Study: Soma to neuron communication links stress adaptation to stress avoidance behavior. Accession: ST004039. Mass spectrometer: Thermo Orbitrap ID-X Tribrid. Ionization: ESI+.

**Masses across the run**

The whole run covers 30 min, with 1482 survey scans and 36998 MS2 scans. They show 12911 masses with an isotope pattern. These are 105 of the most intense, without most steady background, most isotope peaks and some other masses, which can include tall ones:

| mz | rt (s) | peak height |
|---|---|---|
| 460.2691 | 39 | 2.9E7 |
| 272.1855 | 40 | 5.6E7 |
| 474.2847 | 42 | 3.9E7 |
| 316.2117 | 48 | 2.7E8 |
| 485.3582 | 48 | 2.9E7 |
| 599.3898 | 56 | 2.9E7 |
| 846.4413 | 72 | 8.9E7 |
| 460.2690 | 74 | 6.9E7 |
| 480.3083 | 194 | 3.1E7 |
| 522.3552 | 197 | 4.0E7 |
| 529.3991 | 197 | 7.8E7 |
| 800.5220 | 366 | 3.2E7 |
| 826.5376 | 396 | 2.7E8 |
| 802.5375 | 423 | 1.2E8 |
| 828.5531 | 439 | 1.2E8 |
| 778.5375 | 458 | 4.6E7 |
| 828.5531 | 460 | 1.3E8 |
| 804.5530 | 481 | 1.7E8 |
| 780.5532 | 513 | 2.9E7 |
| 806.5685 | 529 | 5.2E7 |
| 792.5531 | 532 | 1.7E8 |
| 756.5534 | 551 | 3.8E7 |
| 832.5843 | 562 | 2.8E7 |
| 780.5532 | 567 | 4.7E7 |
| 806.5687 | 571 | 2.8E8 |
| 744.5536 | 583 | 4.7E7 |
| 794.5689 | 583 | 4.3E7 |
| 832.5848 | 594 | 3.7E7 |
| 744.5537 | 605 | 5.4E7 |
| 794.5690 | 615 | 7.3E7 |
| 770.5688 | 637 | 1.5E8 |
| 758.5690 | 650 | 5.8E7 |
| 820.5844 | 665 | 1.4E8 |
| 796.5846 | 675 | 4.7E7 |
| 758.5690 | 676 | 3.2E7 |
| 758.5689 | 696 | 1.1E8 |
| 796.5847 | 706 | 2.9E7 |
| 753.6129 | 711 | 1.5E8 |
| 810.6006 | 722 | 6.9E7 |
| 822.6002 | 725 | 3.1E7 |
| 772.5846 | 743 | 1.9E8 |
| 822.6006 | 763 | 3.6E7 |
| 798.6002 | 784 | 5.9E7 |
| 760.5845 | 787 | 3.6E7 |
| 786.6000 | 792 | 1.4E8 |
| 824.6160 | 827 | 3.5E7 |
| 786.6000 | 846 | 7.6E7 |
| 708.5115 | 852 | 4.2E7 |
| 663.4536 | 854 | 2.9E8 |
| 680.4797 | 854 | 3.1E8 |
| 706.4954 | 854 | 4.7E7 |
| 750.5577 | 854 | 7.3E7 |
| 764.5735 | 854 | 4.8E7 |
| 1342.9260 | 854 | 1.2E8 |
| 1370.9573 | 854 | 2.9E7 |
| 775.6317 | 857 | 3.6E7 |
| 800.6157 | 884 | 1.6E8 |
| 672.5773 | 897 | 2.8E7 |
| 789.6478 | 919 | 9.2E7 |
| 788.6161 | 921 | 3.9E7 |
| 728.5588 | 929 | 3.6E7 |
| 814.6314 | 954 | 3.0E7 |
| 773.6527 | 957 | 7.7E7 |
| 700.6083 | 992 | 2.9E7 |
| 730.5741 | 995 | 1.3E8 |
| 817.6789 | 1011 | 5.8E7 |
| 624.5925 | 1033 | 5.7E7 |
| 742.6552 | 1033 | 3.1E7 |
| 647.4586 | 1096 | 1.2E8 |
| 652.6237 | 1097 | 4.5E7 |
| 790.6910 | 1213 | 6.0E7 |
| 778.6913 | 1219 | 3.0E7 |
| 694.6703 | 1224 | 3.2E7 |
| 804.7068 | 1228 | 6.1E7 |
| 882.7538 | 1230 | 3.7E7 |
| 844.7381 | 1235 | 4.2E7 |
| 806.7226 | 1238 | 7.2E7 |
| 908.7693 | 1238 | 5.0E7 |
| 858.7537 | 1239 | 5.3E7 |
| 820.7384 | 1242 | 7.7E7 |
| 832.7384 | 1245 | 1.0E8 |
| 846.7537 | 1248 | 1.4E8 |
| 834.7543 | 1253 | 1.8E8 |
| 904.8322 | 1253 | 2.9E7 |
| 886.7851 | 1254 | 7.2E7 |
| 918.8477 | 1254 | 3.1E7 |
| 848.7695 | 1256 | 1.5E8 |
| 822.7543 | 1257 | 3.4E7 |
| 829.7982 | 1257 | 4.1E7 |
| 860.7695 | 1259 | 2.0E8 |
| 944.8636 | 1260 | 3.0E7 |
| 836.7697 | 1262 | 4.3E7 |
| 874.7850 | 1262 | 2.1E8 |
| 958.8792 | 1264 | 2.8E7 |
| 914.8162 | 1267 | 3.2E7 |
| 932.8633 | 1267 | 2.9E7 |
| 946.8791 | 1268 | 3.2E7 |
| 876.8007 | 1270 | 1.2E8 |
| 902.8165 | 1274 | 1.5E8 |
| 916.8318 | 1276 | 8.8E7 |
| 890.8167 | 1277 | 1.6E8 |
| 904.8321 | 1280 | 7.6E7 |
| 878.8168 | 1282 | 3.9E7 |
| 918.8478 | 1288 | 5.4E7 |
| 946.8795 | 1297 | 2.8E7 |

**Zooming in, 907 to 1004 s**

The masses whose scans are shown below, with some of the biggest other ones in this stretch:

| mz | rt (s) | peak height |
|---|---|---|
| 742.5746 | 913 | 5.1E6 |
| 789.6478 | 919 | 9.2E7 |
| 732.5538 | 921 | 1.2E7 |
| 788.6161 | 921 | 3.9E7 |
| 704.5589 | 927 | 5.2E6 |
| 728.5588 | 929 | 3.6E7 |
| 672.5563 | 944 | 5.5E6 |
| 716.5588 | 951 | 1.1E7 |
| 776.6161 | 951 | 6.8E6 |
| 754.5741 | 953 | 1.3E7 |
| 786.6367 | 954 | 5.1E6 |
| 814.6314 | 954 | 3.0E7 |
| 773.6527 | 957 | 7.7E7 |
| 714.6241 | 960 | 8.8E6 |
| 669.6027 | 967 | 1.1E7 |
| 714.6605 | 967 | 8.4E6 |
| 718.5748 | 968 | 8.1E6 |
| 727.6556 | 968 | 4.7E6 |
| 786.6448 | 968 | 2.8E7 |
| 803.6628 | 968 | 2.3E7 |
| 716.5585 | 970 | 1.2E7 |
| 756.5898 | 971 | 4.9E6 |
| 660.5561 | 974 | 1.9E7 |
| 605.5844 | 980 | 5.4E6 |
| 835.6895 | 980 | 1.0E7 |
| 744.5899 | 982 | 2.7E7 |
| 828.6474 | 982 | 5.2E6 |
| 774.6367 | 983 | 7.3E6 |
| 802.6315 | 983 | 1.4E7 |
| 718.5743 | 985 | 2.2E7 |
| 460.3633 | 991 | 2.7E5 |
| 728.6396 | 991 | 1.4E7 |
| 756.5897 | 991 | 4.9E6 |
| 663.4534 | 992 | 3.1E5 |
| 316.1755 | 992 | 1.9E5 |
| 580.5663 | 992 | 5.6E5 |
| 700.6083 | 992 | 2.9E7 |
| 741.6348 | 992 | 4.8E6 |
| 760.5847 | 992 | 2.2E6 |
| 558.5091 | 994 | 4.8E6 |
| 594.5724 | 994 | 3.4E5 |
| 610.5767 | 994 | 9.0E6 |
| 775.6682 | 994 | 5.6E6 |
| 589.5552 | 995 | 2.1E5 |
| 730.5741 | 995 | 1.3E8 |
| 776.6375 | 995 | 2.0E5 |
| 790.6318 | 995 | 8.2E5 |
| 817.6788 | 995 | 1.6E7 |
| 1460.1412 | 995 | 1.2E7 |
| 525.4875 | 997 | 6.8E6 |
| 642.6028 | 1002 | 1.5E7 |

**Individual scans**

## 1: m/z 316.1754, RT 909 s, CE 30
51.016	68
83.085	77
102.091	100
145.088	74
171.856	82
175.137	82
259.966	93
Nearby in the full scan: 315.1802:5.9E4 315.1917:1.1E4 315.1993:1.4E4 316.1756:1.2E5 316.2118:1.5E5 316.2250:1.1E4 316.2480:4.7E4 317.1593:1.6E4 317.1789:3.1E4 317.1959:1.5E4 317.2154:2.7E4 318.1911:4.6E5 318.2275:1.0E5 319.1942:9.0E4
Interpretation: Tentative composition C15H26NO6+. This ion alone may not settle the call. The spectrum may be mixed.

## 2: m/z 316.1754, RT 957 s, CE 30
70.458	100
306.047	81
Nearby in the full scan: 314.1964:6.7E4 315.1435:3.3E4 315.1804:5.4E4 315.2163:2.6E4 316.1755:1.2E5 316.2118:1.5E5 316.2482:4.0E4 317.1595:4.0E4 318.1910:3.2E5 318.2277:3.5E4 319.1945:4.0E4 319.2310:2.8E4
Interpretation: Tentative composition C15H26NO6+. This ion alone may not settle the call. Some main peaks are unassigned, so the spectrum may be mixed. The spectrum may be mixed.

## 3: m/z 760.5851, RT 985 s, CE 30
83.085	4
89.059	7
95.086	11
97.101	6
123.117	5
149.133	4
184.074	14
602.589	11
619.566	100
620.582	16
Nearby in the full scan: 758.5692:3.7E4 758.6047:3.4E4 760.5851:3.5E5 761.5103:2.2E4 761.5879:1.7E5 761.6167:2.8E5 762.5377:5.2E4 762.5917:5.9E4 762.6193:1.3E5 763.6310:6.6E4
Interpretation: Peaks explained: 619.566 C40H75O4+, 184.074 C5H15NO4P+, 97.101 C7H13+, 95.086 C7H11+. The ion is C42H83NO8P+. Estimated probability 1.00. Likely class: Glycerophospholipids.

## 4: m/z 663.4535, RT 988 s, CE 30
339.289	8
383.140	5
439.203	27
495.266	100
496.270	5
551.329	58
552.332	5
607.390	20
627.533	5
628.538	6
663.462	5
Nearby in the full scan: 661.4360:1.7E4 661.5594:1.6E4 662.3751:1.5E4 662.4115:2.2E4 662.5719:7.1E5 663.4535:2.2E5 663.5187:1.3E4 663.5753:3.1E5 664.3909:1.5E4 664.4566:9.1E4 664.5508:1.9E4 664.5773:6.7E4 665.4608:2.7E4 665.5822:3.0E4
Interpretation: Fragments: 551.329 C34H48O4P+, 495.266 C30H40O4P+. [M+H]+ of Tris(2,4-di-tert-butylphenyl)phosphate (C42H63O4P); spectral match. CC(C)(C)c1cc(C(C)(C)C)ccc1OP(=O)(Oc1ccc(C(C)(C)C)cc1C(C)(C)C)Oc1ccc(C(C)(C)C)cc1C(C)(C)C. Belongs to Organic acids and derivatives / Organic phosphoric acids and derivatives.

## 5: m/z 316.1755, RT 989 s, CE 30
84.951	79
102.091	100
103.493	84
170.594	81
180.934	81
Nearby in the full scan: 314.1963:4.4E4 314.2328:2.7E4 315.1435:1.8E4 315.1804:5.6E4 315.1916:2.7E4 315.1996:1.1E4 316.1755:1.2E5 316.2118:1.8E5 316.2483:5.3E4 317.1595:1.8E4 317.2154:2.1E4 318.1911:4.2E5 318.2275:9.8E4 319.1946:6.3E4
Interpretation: Tentative composition C15H26NO6+. A better scan would help confirm this. Some main peaks are unassigned, so the spectrum may be mixed. The spectrum may be mixed.

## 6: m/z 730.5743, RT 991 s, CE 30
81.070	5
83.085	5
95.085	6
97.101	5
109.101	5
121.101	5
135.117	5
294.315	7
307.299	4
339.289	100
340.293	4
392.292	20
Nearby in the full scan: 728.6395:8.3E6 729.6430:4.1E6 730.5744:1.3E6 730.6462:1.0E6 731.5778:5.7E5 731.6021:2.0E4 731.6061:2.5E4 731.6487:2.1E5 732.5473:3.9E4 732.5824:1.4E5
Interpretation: Assigned product ions: 392.292 C20H43NO4P+, 339.289 C21H39O3+. The ion is C41H81NO7P+. Estimated probability 0.99. Likely class: Glycerophospholipids.

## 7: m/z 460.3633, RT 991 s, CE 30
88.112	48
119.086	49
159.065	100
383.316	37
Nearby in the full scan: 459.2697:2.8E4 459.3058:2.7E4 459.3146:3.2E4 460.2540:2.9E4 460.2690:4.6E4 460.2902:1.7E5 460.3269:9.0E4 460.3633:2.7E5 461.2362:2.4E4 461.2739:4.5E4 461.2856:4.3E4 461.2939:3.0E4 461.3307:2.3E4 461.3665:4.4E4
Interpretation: Peaks explained: 383.316 C23H43O4+, 159.065 C7H11O4+, 119.086 C9H11+. The ion is C25H50NO6+. Estimated probability 0.98. Likely class: Glycerolipids.

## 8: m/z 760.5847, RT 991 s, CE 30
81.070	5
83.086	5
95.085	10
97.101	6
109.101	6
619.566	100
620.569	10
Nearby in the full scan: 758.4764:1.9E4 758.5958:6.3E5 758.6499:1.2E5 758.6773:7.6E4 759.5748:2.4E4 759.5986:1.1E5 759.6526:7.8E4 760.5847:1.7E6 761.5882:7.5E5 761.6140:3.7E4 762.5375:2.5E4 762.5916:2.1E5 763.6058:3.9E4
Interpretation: Assigned ions: 619.566 C40H75O4+, 109.101 C8H13+, 97.101 C7H13+, 95.085 C7H11+, 83.086 C6H11+, 81.070 C6H9+. Level 3: PE 37:1 | C42H82NO8P | [M+H]+.

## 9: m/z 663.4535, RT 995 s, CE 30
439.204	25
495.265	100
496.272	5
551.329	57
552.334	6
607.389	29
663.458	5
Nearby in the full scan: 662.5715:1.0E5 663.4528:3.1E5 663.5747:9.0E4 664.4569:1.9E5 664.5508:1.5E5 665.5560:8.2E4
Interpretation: Fragment formulas: 607.389 C38H56O4P+, 551.329 C34H48O4P+, 495.265 C30H40O4P+. Tris(2,4-di-tert-butylphenyl)phosphate, C42H63O4P, [M+H]+, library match (level 2). SMILES CC(C)(C)c1ccc(OP(=O)(Oc2ccc(C(C)(C)C)cc2C(C)(C)C)Oc2ccc(C(C)(C)C)cc2C(C)(C)C)c(C(C)(C)C)c1. Class: Organic acids and derivatives > Organic phosphoric acids and derivatives.

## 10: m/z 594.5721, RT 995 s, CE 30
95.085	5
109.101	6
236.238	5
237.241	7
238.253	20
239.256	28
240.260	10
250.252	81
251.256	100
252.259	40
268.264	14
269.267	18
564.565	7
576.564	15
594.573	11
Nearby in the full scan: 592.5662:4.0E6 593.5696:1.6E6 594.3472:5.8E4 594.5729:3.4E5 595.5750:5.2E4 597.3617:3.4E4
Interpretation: Small ions: 109.101 C8H13+, 95.085 C7H11+.

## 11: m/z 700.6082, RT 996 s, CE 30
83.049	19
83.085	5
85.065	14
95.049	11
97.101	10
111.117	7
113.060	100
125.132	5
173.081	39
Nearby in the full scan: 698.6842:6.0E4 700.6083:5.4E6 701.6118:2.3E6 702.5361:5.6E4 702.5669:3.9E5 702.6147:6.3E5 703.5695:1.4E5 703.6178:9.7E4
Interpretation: Fragments: 173.081 C8H13O4+, 113.060 C6H9O2+, 85.065 C5H9O+, 83.049 C5H7O+. The ion is C41H82NO7+. Estimated probability 0.95.

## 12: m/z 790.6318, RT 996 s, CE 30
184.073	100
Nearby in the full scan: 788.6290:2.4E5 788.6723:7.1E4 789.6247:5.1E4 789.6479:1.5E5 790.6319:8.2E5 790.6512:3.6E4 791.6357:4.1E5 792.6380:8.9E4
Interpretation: The ion is C44H89NO8P+. Estimated probability 1.00. Likely class: Glycerophospholipids.

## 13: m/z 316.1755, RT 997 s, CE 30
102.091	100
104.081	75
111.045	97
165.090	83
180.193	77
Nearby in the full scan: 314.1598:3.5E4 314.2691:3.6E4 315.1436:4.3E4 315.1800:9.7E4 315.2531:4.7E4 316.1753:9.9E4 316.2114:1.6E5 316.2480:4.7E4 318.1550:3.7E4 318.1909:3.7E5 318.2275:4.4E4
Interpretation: The ion is C15H26NO6+. This ion alone may not settle the call. Estimated probability 0.90.

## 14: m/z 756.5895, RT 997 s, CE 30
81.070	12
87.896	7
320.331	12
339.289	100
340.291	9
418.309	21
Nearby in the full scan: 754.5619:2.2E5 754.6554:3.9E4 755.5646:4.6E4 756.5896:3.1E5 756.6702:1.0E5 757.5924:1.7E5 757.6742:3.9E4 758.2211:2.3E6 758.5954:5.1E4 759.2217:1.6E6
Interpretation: Fragment formulas: 339.289 C21H39O3+, 320.331 C22H42N+, 81.070 C6H9+. [M+H]+ of PE O-38:3, C43H82NO7P. Estimated probability 0.97.

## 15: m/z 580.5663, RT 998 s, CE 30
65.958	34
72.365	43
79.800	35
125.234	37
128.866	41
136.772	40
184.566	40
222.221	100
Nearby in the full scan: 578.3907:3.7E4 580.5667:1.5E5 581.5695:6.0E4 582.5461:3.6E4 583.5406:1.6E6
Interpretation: The ion is C37H74NO3+. Some main peaks are unassigned, so the spectrum may be mixed.

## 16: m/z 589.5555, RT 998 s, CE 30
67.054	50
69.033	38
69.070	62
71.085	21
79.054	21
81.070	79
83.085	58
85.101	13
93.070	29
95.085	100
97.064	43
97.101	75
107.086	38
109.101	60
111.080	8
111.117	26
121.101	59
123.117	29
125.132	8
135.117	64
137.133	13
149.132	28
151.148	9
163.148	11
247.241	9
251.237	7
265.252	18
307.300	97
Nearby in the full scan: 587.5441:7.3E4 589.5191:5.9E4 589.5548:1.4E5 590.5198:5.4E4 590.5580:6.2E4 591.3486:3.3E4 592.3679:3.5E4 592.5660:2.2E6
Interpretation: Assigned ions: 307.300 C21H39O+, 95.085 C7H11+, 81.070 C6H9+. Tentative composition C39H73O3+. Estimated probability 0.89.

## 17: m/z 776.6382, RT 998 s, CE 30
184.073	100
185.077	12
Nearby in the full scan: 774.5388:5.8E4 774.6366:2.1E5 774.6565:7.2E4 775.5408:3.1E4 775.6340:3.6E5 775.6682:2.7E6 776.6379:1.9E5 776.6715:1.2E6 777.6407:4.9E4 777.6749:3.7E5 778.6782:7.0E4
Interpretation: Tentatively the lipid SM 38:1;O3 (C43H88N2O7P, [M]+). What was isolated is the M+1 isotope of that ion. Estimated probability 0.67. The spectrum may be mixed.

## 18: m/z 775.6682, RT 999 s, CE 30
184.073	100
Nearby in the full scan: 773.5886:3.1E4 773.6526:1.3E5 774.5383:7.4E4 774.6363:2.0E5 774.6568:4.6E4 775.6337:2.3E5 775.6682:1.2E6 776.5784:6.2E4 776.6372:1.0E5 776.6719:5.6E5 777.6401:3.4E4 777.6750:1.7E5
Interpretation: C44H92N2O6P+; most likely C44H91N2O6P as [M+H]+. No structure assigned. Estimated probability 0.99. Likely class: Sphingolipids.

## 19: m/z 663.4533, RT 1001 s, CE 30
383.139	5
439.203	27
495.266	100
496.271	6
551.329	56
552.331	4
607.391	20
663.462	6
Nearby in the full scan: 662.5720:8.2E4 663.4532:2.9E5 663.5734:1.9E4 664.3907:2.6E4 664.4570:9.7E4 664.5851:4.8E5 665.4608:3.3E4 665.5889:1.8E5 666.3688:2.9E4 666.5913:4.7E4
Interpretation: [M+H]+, C42H63O4P, c1cc(OP(=O)(Oc2ccc(C(C)(C)C)cc2C(C)(C)C)Oc2ccc(C(C)(C)C)cc2C(C)(C)C)c(C(C)(C)C)cc1C(C)(C)C, Tris(2,4-di-tert-butylphenyl)phosphate [level 2]. Compound class: Organic acids and derivatives / Organic phosphoric acids and derivatives.

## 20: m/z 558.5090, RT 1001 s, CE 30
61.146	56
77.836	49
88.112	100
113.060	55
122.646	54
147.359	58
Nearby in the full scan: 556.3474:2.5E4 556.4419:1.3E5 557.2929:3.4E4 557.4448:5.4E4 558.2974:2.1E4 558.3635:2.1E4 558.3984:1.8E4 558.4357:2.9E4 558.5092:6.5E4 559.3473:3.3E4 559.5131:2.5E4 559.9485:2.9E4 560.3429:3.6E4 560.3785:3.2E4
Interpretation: Tentative composition C33H68NO5+. A better scan would help confirm this. Some main peaks are unassigned, so the spectrum may be mixed. The spectrum may be mixed.

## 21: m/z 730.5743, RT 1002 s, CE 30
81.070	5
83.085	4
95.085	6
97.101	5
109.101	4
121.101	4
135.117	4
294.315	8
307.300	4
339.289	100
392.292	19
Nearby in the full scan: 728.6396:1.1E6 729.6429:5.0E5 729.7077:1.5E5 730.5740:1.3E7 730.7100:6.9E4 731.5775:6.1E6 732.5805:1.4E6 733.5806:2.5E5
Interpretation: Peaks explained: 392.292 C20H43NO4P+, 339.289 C21H39O3+, 294.315 C20H40N+, 95.085 C7H11+. The ion is C41H81NO7P+. Estimated probability 0.99. Likely class: Glycerophospholipids.

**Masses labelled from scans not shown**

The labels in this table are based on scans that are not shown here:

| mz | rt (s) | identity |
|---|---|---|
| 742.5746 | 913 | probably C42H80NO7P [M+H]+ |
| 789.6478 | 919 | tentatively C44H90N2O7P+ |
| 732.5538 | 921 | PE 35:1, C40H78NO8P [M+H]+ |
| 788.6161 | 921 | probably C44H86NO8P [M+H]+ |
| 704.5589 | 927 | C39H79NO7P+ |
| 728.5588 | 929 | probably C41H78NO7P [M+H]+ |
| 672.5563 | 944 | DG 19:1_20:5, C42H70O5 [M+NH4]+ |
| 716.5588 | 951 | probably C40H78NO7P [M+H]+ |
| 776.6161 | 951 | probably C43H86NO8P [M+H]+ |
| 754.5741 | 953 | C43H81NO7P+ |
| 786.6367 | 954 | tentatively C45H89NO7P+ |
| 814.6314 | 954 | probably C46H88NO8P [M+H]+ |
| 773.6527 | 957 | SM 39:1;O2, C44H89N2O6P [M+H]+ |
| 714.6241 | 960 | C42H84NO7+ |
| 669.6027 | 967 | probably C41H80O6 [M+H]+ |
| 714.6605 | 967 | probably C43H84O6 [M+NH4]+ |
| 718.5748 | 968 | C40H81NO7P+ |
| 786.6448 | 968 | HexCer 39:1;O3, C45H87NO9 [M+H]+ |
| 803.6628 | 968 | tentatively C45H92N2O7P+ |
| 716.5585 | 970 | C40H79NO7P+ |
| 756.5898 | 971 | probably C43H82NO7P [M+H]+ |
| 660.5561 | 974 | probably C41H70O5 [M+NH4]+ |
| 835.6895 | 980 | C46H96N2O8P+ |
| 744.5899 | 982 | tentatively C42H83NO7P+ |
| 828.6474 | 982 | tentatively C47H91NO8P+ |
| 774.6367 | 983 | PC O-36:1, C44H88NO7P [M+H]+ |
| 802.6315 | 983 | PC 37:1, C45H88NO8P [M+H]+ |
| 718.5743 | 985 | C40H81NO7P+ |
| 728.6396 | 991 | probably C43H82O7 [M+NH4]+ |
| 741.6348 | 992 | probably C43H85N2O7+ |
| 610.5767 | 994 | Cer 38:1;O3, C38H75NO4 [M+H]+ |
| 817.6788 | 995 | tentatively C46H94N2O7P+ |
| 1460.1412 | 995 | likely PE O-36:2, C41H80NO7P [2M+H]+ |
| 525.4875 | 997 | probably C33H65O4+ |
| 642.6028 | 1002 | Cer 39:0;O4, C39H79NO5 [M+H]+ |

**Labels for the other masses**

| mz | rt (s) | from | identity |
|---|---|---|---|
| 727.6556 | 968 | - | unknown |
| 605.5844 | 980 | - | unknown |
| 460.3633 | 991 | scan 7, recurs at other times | C25H50NO6+ (perhaps background, or a peak's tail) |
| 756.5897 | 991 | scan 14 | PE O-38:3, C43H82NO7P [M+H]+ |
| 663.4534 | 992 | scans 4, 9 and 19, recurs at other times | putatively Tris(2,4-di-tert-butylphenyl)phosphate, C42H63O4P [M+H]+, usually a lab contaminant (perhaps background, or a peak's tail) |
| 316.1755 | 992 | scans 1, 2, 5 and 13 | tentatively C15H26NO6+ (the spectrum may be mixed) |
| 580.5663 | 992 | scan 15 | probably C37H74NO3+ (the spectrum may be mixed) |
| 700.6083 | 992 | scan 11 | C41H82NO7+ |
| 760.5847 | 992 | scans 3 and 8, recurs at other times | PE 37:1, C42H82NO8P [M+H]+ (perhaps background, or a peak's tail) |
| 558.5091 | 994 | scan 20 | tentatively C33H68NO5+ (the spectrum may be mixed) |
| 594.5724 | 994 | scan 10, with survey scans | probably an isotope peak of 592.5662 |
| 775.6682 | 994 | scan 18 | probably C44H91N2O6P [M+H]+ |
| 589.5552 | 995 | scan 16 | tentatively C39H73O3+ |
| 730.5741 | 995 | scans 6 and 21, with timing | probably [M+H]+ of the molecule that gives 1460.1412 (likely PE O-36:2) |
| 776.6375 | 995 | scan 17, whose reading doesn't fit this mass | unknown |
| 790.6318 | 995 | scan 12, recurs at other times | C44H89NO8P+ (perhaps background, or a peak's tail) |

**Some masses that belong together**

- At 995 s, 2 masses probably come from one molecule, likely PE O-36:2 (C41H80NO7P): 1460.1412 [2M+H]+ and 730.5741 [M+H]+.